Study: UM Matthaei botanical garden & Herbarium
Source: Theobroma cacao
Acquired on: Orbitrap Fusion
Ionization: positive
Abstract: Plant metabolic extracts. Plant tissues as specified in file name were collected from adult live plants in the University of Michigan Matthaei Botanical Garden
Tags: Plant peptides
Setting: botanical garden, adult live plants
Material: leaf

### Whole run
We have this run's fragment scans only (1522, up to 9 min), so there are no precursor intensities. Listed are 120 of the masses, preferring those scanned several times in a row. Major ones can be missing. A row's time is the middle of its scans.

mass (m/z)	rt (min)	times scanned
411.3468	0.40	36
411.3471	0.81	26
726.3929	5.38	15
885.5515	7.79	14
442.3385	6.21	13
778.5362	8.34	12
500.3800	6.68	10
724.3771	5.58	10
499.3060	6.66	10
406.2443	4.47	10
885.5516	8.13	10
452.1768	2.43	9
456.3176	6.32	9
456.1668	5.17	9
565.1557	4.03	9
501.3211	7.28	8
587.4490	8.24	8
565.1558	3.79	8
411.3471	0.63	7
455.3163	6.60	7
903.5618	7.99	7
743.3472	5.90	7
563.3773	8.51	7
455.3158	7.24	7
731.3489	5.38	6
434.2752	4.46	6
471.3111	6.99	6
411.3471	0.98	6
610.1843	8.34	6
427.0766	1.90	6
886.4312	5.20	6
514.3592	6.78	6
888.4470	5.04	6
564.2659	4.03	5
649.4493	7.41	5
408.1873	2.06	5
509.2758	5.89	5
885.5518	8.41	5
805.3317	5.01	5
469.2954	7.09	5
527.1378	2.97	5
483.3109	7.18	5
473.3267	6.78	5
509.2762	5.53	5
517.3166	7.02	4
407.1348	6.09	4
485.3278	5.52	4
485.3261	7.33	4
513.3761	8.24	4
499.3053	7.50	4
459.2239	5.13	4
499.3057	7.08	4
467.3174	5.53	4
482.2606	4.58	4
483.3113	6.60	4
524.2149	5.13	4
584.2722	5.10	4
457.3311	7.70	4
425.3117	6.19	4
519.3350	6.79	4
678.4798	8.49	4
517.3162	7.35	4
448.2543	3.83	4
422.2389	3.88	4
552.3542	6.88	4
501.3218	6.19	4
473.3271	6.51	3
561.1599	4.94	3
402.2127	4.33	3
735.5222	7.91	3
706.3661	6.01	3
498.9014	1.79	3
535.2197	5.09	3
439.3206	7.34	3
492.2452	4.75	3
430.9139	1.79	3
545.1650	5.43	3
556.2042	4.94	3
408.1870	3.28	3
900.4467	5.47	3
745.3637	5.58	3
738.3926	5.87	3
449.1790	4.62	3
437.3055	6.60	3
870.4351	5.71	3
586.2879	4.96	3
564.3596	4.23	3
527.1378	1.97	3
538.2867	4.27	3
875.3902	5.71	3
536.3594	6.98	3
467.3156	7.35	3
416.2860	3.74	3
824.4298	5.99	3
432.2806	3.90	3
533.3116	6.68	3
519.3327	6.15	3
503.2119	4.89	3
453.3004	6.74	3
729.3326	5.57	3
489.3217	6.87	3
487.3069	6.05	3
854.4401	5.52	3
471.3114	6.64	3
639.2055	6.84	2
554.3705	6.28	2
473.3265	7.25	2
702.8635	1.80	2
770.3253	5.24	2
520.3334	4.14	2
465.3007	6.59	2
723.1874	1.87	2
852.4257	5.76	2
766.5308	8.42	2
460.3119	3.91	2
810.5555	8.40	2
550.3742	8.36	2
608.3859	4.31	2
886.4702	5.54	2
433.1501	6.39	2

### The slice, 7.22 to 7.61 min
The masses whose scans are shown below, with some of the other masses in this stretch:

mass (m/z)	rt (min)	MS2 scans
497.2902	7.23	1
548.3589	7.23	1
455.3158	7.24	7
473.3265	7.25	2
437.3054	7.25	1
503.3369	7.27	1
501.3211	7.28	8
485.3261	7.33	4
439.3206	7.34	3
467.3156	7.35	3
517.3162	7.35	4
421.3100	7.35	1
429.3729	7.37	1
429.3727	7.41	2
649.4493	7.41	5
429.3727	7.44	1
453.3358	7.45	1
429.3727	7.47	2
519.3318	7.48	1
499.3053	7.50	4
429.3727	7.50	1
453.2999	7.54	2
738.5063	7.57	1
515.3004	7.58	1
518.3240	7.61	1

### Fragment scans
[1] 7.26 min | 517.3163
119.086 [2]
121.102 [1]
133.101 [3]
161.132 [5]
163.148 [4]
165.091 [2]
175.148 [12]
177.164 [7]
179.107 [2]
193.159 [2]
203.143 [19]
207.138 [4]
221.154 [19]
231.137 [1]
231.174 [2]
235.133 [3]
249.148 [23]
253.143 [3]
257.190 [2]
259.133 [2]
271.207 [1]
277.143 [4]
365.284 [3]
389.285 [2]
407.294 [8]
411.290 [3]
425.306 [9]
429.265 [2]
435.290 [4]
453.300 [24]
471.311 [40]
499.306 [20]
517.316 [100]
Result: Composition C30H45O7+; not identified further.
Peaks:
- m/z 119.086 C9H11+
- m/z 133.101 C10H13+
- m/z 161.132 C12H17+
- m/z 163.148 C12H19+
- m/z 165.091 C10H13O2+
- m/z 175.148 C13H19+
- m/z 177.164 C13H21+
- m/z 179.107 C11H15O2+
- m/z 193.159 C13H21O+
- m/z 203.143 C14H19O+
- m/z 207.138 C13H19O2+
- m/z 221.154 C14H21O2+
- m/z 231.174 C16H23O+
- m/z 235.133 C14H19O3+
- m/z 249.148 C15H21O3+
- m/z 257.190 C18H25O+
- m/z 365.284 C26H37O+
- m/z 389.285 C28H37O+
- m/z 407.294 C28H39O2+
- m/z 411.290 C27H39O3+
- m/z 425.306 C28H41O3+
- m/z 429.265 C26H37O5+
- m/z 435.290 C29H39O3+
- m/z 453.300 C29H41O4+
- m/z 471.311 C29H43O5+
- m/z 499.306 C30H43O6+
- m/z 517.316 C30H45O7+ precursor

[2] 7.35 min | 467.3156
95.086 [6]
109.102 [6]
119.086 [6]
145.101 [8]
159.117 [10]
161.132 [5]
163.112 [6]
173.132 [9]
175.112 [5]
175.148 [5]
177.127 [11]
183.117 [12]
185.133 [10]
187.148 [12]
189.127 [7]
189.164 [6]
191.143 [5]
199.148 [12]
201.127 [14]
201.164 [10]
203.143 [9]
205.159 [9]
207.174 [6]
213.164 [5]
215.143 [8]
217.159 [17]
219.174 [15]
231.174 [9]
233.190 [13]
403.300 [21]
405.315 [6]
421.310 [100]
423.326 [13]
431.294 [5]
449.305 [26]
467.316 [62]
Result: Composition C30H43O4+; not identified further.
Peaks:
- m/z 95.086 C7H11+
- m/z 109.102 C8H13+
- m/z 119.086 C9H11+
- m/z 145.101 C11H13+
- m/z 159.117 C12H15+
- m/z 161.132 C12H17+
- m/z 163.112 C11H15O+
- m/z 173.132 C13H17+
- m/z 175.112 C12H15O+
- m/z 175.148 C13H19+
- m/z 177.127 C12H17O+
- m/z 183.117 C14H15+
- m/z 185.133 C14H17+
- m/z 187.148 C14H19+
- m/z 189.127 C13H17O+
- m/z 189.164 C14H21+
- m/z 191.143 C13H19O+
- m/z 199.148 C15H19+
- m/z 201.127 C14H17O+
- m/z 201.164 C15H21+
- m/z 203.143 C14H19O+
- m/z 205.159 C14H21O+
- m/z 207.174 C14H23O+
- m/z 213.164 C16H21+
- m/z 215.143 C15H19O+
- m/z 217.159 C15H21O+
- m/z 219.174 C15H23O+
- m/z 231.174 C16H23O+
- m/z 233.190 C16H25O+
- m/z 403.300 C29H39O+
- m/z 405.315 C29H41O+
- m/z 421.310 C29H41O2+
- m/z 423.326 C29H43O2+
- m/z 431.294 C30H39O2+
- m/z 449.305 C30H41O3+
- m/z 467.316 C30H43O4+ precursor

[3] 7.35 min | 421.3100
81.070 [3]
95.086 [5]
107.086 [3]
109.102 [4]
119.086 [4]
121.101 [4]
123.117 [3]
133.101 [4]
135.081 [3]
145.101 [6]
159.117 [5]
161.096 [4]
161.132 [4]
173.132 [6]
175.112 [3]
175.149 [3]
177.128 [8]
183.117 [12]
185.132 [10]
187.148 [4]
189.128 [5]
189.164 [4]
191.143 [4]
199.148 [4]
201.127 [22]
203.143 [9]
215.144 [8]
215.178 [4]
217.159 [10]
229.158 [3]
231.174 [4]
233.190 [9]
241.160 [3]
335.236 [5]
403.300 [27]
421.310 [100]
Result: Best ion formula, uncertain: C29H41O2+.
Peaks:
- m/z 81.070 C6H9+
- m/z 95.086 C7H11+
- m/z 107.086 C8H11+
- m/z 109.102 C8H13+
- m/z 119.086 C9H11+
- m/z 121.101 C9H13+
- m/z 123.117 C9H15+
- m/z 133.101 C10H13+
- m/z 135.081 C9H11O+
- m/z 145.101 C11H13+
- m/z 159.117 C12H15+
- m/z 161.096 C11H13O+
- m/z 161.132 C12H17+
- m/z 173.132 C13H17+
- m/z 175.112 C12H15O+
- m/z 175.149 C13H19+
- m/z 177.128 C12H17O+
- m/z 183.117 C14H15+
- m/z 185.132 C14H17+
- m/z 187.148 C14H19+
- m/z 189.128 C13H17O+
- m/z 189.164 C14H21+
- m/z 191.143 C13H19O+
- m/z 199.148 C15H19+
- m/z 201.127 C14H17O+
- m/z 203.143 C14H19O+
- m/z 215.144 C15H19O+
- m/z 217.159 C15H21O+
- m/z 229.158 C16H21O+
- m/z 231.174 C16H23O+
- m/z 233.190 C16H25O+
- m/z 241.160 C17H21O+
- m/z 403.300 C29H39O+
- m/z 421.310 C29H41O2+ precursor

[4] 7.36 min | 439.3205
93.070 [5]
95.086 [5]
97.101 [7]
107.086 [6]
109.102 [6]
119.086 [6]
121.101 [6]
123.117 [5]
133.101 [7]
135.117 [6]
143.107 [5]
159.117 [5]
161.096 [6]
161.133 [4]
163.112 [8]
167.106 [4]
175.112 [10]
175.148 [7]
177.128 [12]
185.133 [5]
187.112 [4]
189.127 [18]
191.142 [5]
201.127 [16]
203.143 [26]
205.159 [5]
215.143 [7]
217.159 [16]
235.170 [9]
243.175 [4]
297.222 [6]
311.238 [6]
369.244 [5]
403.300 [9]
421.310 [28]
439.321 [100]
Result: Composition C29H43O3+; not identified further.
Peaks:
- m/z 93.070 C7H9+
- m/z 95.086 C7H11+
- m/z 97.101 C7H13+
- m/z 107.086 C8H11+
- m/z 109.102 C8H13+
- m/z 119.086 C9H11+
- m/z 121.101 C9H13+
- m/z 123.117 C9H15+
- m/z 133.101 C10H13+
- m/z 135.117 C10H15+
- m/z 143.107 C8H15O2+
- m/z 159.117 C12H15+
- m/z 161.096 C11H13O+
- m/z 161.133 C12H17+
- m/z 163.112 C11H15O+
- m/z 167.106 C10H15O2+
- m/z 175.112 C12H15O+
- m/z 175.148 C13H19+
- m/z 177.128 C12H17O+
- m/z 185.133 C14H17+
- m/z 187.112 C13H15O+
- m/z 189.127 C13H17O+
- m/z 191.142 C13H19O+
- m/z 201.127 C14H17O+
- m/z 203.143 C14H19O+
- m/z 205.159 C14H21O+
- m/z 215.143 C15H19O+
- m/z 217.159 C15H21O+
- m/z 235.170 C15H23O2+
- m/z 243.175 C17H23O+
- m/z 297.222 C21H29O+
- m/z 311.238 C22H31O+
- m/z 403.300 C29H39O+
- m/z 421.310 C29H41O2+
- m/z 439.321 C29H43O3+ precursor

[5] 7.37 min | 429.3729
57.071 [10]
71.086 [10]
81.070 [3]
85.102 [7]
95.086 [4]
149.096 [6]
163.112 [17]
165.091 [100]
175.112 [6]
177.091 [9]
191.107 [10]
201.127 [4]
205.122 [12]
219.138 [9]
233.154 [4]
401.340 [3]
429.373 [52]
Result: Composition C29H49O2+; not identified further. Class: Prenol lipids.
Peaks:
- m/z 57.071 C4H9+
- m/z 71.086 C5H11+
- m/z 85.102 C6H13+
- m/z 95.086 C7H11+
- m/z 149.096 C10H13O+
- m/z 163.112 C11H15O+
- m/z 165.091 C10H13O2+
- m/z 175.112 C12H15O+
- m/z 177.091 C11H13O2+
- m/z 191.107 C12H15O2+
- m/z 205.122 C13H17O2+
- m/z 219.138 C14H19O2+
- m/z 233.154 C15H21O2+
- m/z 429.373 C29H49O2+ precursor

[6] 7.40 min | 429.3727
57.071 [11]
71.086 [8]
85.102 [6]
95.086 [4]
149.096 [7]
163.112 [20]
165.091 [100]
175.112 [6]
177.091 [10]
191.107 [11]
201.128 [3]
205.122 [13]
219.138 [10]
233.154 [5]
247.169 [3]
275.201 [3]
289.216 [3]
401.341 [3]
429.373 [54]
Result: Composition C29H49O2+; not identified further. Class: Prenol lipids.
Peaks:
- m/z 57.071 C4H9+
- m/z 71.086 C5H11+
- m/z 85.102 C6H13+
- m/z 95.086 C7H11+
- m/z 149.096 C10H13O+
- m/z 163.112 C11H15O+
- m/z 165.091 C10H13O2+
- m/z 175.112 C12H15O+
- m/z 177.091 C11H13O2+
- m/z 191.107 C12H15O2+
- m/z 205.122 C13H17O2+
- m/z 219.138 C14H19O2+
- m/z 233.154 C15H21O2+
- m/z 429.373 C29H49O2+ precursor

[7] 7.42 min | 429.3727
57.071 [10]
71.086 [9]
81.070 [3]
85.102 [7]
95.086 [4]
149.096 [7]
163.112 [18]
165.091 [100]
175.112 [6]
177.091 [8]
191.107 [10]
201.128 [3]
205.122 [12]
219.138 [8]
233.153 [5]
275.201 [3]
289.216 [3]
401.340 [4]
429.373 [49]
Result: Composition C29H49O2+; not identified further.
Peaks:
- m/z 57.071 C4H9+
- m/z 71.086 C5H11+
- m/z 85.102 C6H13+
- m/z 95.086 C7H11+
- m/z 149.096 C10H13O+
- m/z 163.112 C11H15O+
- m/z 165.091 C10H13O2+
- m/z 175.112 C12H15O+
- m/z 177.091 C11H13O2+
- m/z 191.107 C12H15O2+
- m/z 205.122 C13H17O2+
- m/z 219.138 C14H19O2+
- m/z 233.153 C15H21O2+
- m/z 429.373 C29H49O2+ precursor

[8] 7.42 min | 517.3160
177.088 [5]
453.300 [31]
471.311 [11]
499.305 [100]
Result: C30H45O7+; most likely C30H44O7 as [M+H]+. No structure assigned.
Peaks:
- m/z 453.300 C29H41O4+
- m/z 471.311 C29H43O5+
- m/z 499.305 C30H43O6+

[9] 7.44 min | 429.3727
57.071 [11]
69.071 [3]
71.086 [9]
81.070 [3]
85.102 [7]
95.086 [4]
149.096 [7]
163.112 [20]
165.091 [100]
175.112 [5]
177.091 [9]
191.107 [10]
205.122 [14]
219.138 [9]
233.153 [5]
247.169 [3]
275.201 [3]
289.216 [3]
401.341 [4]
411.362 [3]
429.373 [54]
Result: Composition C29H49O2+; not identified further. Class: Prenol lipids.
Peaks:
- m/z 57.071 C4H9+
- m/z 71.086 C5H11+
- m/z 85.102 C6H13+
- m/z 95.086 C7H11+
- m/z 149.096 C10H13O+
- m/z 163.112 C11H15O+
- m/z 165.091 C10H13O2+
- m/z 175.112 C12H15O+
- m/z 177.091 C11H13O2+
- m/z 191.107 C12H15O2+
- m/z 205.122 C13H17O2+
- m/z 219.138 C14H19O2+
- m/z 233.153 C15H21O2+
- m/z 429.373 C29H49O2+ precursor

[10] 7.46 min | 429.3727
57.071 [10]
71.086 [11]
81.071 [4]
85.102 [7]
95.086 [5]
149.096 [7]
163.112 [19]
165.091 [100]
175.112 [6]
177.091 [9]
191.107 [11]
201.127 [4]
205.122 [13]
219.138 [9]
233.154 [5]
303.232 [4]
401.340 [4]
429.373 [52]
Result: Composition C29H49O2+; not identified further. Class: Prenol lipids.
Peaks:
- m/z 57.071 C4H9+
- m/z 71.086 C5H11+
- m/z 85.102 C6H13+
- m/z 95.086 C7H11+
- m/z 149.096 C10H13O+
- m/z 163.112 C11H15O+
- m/z 165.091 C10H13O2+
- m/z 175.112 C12H15O+
- m/z 177.091 C11H13O2+
- m/z 191.107 C12H15O2+
- m/z 205.122 C13H17O2+
- m/z 219.138 C14H19O2+
- m/z 233.154 C15H21O2+
- m/z 429.373 C29H49O2+ precursor

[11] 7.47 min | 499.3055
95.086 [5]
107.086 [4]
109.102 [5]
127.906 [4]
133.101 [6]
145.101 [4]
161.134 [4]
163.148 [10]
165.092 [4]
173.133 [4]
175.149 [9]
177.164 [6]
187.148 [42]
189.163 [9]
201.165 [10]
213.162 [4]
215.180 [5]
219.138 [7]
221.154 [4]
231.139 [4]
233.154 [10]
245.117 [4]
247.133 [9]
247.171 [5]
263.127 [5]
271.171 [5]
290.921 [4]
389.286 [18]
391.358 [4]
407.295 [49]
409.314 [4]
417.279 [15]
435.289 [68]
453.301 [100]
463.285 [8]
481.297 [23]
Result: Composition C30H43O6+; not identified further.
Peaks:
- m/z 95.086 C7H11+
- m/z 107.086 C8H11+
- m/z 109.102 C8H13+
- m/z 133.101 C10H13+
- m/z 161.134 C12H17+
- m/z 163.148 C12H19+
- m/z 173.133 C13H17+
- m/z 175.149 C13H19+
- m/z 177.164 C13H21+
- m/z 187.148 C14H19+
- m/z 189.163 C14H21+
- m/z 215.180 C16H23+
- m/z 219.138 C14H19O2+
- m/z 221.154 C14H21O2+
- m/z 231.139 C15H19O2+
- m/z 233.154 C15H21O2+
- m/z 247.133 C15H19O3+
- m/z 389.286 C28H37O+
- m/z 407.295 C28H39O2+
- m/z 417.279 C29H37O2+
- m/z 435.289 C29H39O3+
- m/z 453.301 C29H41O4+
- m/z 463.285 C30H39O4+
- m/z 481.297 C30H41O5+

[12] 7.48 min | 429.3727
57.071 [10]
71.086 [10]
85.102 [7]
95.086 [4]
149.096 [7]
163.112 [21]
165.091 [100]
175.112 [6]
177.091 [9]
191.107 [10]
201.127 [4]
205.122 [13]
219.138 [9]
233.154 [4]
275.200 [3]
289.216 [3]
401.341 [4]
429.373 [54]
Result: Composition C29H49O2+; not identified further. Class: Prenol lipids.
Peaks:
- m/z 57.071 C4H9+
- m/z 71.086 C5H11+
- m/z 85.102 C6H13+
- m/z 149.096 C10H13O+
- m/z 163.112 C11H15O+
- m/z 165.091 C10H13O2+
- m/z 175.112 C12H15O+
- m/z 177.091 C11H13O2+
- m/z 191.107 C12H15O2+
- m/z 205.122 C13H17O2+
- m/z 219.138 C14H19O2+
- m/z 233.154 C15H21O2+
- m/z 429.373 C29H49O2+ precursor

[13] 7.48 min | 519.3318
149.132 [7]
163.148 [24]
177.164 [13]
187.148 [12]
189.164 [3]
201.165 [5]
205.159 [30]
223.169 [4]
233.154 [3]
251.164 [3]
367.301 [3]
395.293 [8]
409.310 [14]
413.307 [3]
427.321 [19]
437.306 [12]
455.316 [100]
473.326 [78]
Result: C30H47O7+; most likely C30H46O7 as [M+H]+. No structure assigned.
Peaks:
- m/z 149.132 C11H17+
- m/z 163.148 C12H19+
- m/z 177.164 C13H21+
- m/z 187.148 C14H19+
- m/z 201.165 C15H21+
- m/z 205.159 C14H21O+
- m/z 409.310 C28H41O2+
- m/z 427.321 C28H43O3+
- m/z 437.306 C29H41O3+
- m/z 455.316 C29H43O4+
- m/z 473.326 C29H45O5+

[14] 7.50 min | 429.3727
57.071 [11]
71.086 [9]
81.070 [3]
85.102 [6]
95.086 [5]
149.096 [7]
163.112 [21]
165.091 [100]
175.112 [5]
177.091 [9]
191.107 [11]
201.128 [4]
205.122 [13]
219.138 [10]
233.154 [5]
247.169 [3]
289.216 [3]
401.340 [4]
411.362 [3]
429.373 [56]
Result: Composition C29H49O2+; not identified further. Class: Prenol lipids.
Peaks:
- m/z 57.071 C4H9+
- m/z 71.086 C5H11+
- m/z 85.102 C6H13+
- m/z 95.086 C7H11+
- m/z 149.096 C10H13O+
- m/z 163.112 C11H15O+
- m/z 165.091 C10H13O2+
- m/z 175.112 C12H15O+
- m/z 177.091 C11H13O2+
- m/z 191.107 C12H15O2+
- m/z 205.122 C13H17O2+
- m/z 219.138 C14H19O2+
- m/z 233.154 C15H21O2+
- m/z 429.373 C29H49O2+ precursor

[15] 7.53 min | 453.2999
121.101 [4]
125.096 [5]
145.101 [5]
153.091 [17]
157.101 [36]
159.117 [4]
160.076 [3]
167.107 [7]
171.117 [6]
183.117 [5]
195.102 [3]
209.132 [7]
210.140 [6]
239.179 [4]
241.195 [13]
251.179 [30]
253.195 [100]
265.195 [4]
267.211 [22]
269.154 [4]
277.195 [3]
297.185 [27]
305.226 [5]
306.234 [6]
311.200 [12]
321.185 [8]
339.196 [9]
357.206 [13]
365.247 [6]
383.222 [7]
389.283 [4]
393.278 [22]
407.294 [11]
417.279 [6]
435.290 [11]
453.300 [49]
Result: Composition C29H41O4+; not identified further.
Peaks:
- m/z 125.096 C8H13O+
- m/z 145.101 C11H13+
- m/z 153.091 C9H13O2+
- m/z 157.101 C12H13+
- m/z 167.107 C10H15O2+
- m/z 171.117 C13H15+
- m/z 183.117 C14H15+
- m/z 209.132 C16H17+
- m/z 239.179 C18H23+
- m/z 241.195 C18H25+
- m/z 251.179 C19H23+
- m/z 253.195 C19H25+
- m/z 267.211 C20H27+
- m/z 297.185 C20H25O2+
- m/z 305.226 C23H29+
- m/z 311.200 C21H27O2+
- m/z 321.185 C22H25O2+
- m/z 339.196 C22H27O3+
- m/z 357.206 C22H29O4+
- m/z 365.247 C25H33O2+
- m/z 383.222 C24H31O4+
- m/z 393.278 C27H37O2+
- m/z 407.294 C28H39O2+
- m/z 417.279 C29H37O2+
- m/z 435.290 C29H39O3+
- m/z 453.300 C29H41O4+ precursor

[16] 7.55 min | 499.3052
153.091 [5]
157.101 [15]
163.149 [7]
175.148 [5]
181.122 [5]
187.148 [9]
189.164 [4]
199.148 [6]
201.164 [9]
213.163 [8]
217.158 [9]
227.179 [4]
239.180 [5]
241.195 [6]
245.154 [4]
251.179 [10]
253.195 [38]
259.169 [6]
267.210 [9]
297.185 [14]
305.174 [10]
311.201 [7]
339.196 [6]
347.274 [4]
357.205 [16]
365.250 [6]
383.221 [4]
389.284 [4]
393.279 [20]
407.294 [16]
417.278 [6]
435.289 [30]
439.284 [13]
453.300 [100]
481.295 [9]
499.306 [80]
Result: Composition C30H43O6+; not identified further.
Peaks:
- m/z 153.091 C9H13O2+
- m/z 157.101 C12H13+
- m/z 163.149 C12H19+
- m/z 175.148 C13H19+
- m/z 181.122 C11H17O2+
- m/z 187.148 C14H19+
- m/z 199.148 C15H19+
- m/z 201.164 C15H21+
- m/z 213.163 C16H21+
- m/z 217.158 C15H21O+
- m/z 227.179 C17H23+
- m/z 239.180 C18H23+
- m/z 241.195 C18H25+
- m/z 245.154 C16H21O2+
- m/z 251.179 C19H23+
- m/z 253.195 C19H25+
- m/z 259.169 C17H23O2+
- m/z 297.185 C20H25O2+
- m/z 311.201 C21H27O2+
- m/z 339.196 C22H27O3+
- m/z 357.205 C22H29O4+
- m/z 389.284 C28H37O+
- m/z 393.279 C27H37O2+
- m/z 407.294 C28H39O2+
- m/z 417.278 C29H37O2+
- m/z 435.289 C29H39O3+
- m/z 439.284 C28H39O4+
- m/z 453.300 C29H41O4+
- m/z 481.295 C30H41O5+
- m/z 499.306 C30H43O6+ precursor

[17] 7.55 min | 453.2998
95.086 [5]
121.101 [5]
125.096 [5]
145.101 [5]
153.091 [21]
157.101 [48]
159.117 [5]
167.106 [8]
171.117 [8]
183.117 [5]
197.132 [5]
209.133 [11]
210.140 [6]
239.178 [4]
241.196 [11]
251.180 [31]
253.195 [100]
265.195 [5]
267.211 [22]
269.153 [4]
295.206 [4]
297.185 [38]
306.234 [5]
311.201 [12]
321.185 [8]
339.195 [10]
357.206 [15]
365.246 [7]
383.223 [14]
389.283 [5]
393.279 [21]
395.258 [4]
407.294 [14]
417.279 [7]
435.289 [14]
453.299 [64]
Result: Composition C29H41O4+; not identified further.
Peaks:
- m/z 95.086 C7H11+
- m/z 121.101 C9H13+
- m/z 125.096 C8H13O+
- m/z 145.101 C11H13+
- m/z 153.091 C9H13O2+
- m/z 157.101 C12H13+
- m/z 159.117 C12H15+
- m/z 167.106 C10H15O2+
- m/z 171.117 C13H15+
- m/z 183.117 C14H15+
- m/z 197.132 C15H17+
- m/z 209.133 C16H17+
- m/z 241.196 C18H25+
- m/z 251.180 C19H23+
- m/z 253.195 C19H25+
- m/z 265.195 C20H25+
- m/z 267.211 C20H27+
- m/z 269.153 C18H21O2+
- m/z 297.185 C20H25O2+
- m/z 311.201 C21H27O2+
- m/z 321.185 C22H25O2+
- m/z 339.195 C22H27O3+
- m/z 357.206 C22H29O4+
- m/z 383.223 C24H31O4+
- m/z 389.283 C28H37O+
- m/z 393.279 C27H37O2+
- m/z 395.258 C26H35O3+
- m/z 407.294 C28H39O2+
- m/z 417.279 C29H37O2+
- m/z 435.289 C29H39O3+
- m/z 453.299 C29H41O4+ precursor

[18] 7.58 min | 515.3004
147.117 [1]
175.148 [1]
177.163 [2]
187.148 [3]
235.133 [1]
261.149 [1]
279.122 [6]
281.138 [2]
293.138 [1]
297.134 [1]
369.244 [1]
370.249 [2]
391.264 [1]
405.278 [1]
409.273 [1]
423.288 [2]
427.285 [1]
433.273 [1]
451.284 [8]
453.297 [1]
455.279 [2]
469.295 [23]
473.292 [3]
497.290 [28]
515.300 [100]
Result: Composition C30H43O7+; not identified further.
Peaks:
- m/z 175.148 C13H19+
- m/z 177.163 C13H21+
- m/z 187.148 C14H19+
- m/z 235.133 C14H19O3+
- m/z 261.149 C16H21O3+
- m/z 279.122 C15H19O5+
- m/z 281.138 C15H21O5+
- m/z 297.134 C15H21O6+
- m/z 369.244 C24H33O3+
- m/z 391.264 C27H35O2+
- m/z 409.273 C27H37O3+
- m/z 427.285 C27H39O4+
- m/z 433.273 C29H37O3+
- m/z 451.284 C29H39O4+
- m/z 455.279 C28H39O5+
- m/z 469.295 C29H41O5+
- m/z 473.292 C28H41O6+
- m/z 497.290 C30H41O6+
- m/z 515.300 C30H43O7+ precursor

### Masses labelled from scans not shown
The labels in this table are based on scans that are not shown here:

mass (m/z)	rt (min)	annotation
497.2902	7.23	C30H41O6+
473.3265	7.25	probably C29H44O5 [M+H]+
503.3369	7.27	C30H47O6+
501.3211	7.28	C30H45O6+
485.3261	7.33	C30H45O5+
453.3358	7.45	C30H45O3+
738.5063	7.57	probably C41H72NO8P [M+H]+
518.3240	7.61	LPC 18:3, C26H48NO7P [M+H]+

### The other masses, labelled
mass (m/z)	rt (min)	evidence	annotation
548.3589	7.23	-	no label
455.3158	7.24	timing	probably [M+H-H2O]+ of the molecule that gives 473.3265 (C29H44O5)
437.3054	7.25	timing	probably [M+H-2H2O]+ of the molecule that gives 473.3265 (C29H44O5)
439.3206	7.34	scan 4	C29H43O3+
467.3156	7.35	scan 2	C30H43O4+
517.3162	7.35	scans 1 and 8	probably C30H44O7 [M+H]+
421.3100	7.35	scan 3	tentatively C29H41O2+
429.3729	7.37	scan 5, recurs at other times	C29H49O2+ (perhaps background, or a peak's tail)
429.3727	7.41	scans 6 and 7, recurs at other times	C29H49O2+ (perhaps background, or a peak's tail)
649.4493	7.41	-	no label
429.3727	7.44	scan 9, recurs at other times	C29H49O2+ (perhaps background, or a peak's tail)
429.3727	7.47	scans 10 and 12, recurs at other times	C29H49O2+ (perhaps background, or a peak's tail)
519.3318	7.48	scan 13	probably C30H46O7 [M+H]+
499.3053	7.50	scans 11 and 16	C30H43O6+
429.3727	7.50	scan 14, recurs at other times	C29H49O2+ (perhaps background, or a peak's tail)
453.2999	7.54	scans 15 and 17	C29H41O4+
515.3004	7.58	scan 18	C30H43O7+

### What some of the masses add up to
- At 7.25 min, 3 masses probably come from one molecule, C29H44O5: 473.3265 [M+H]+, 455.3158 [M+H-H2O]+ and 437.3054 [M+H-2H2O]+.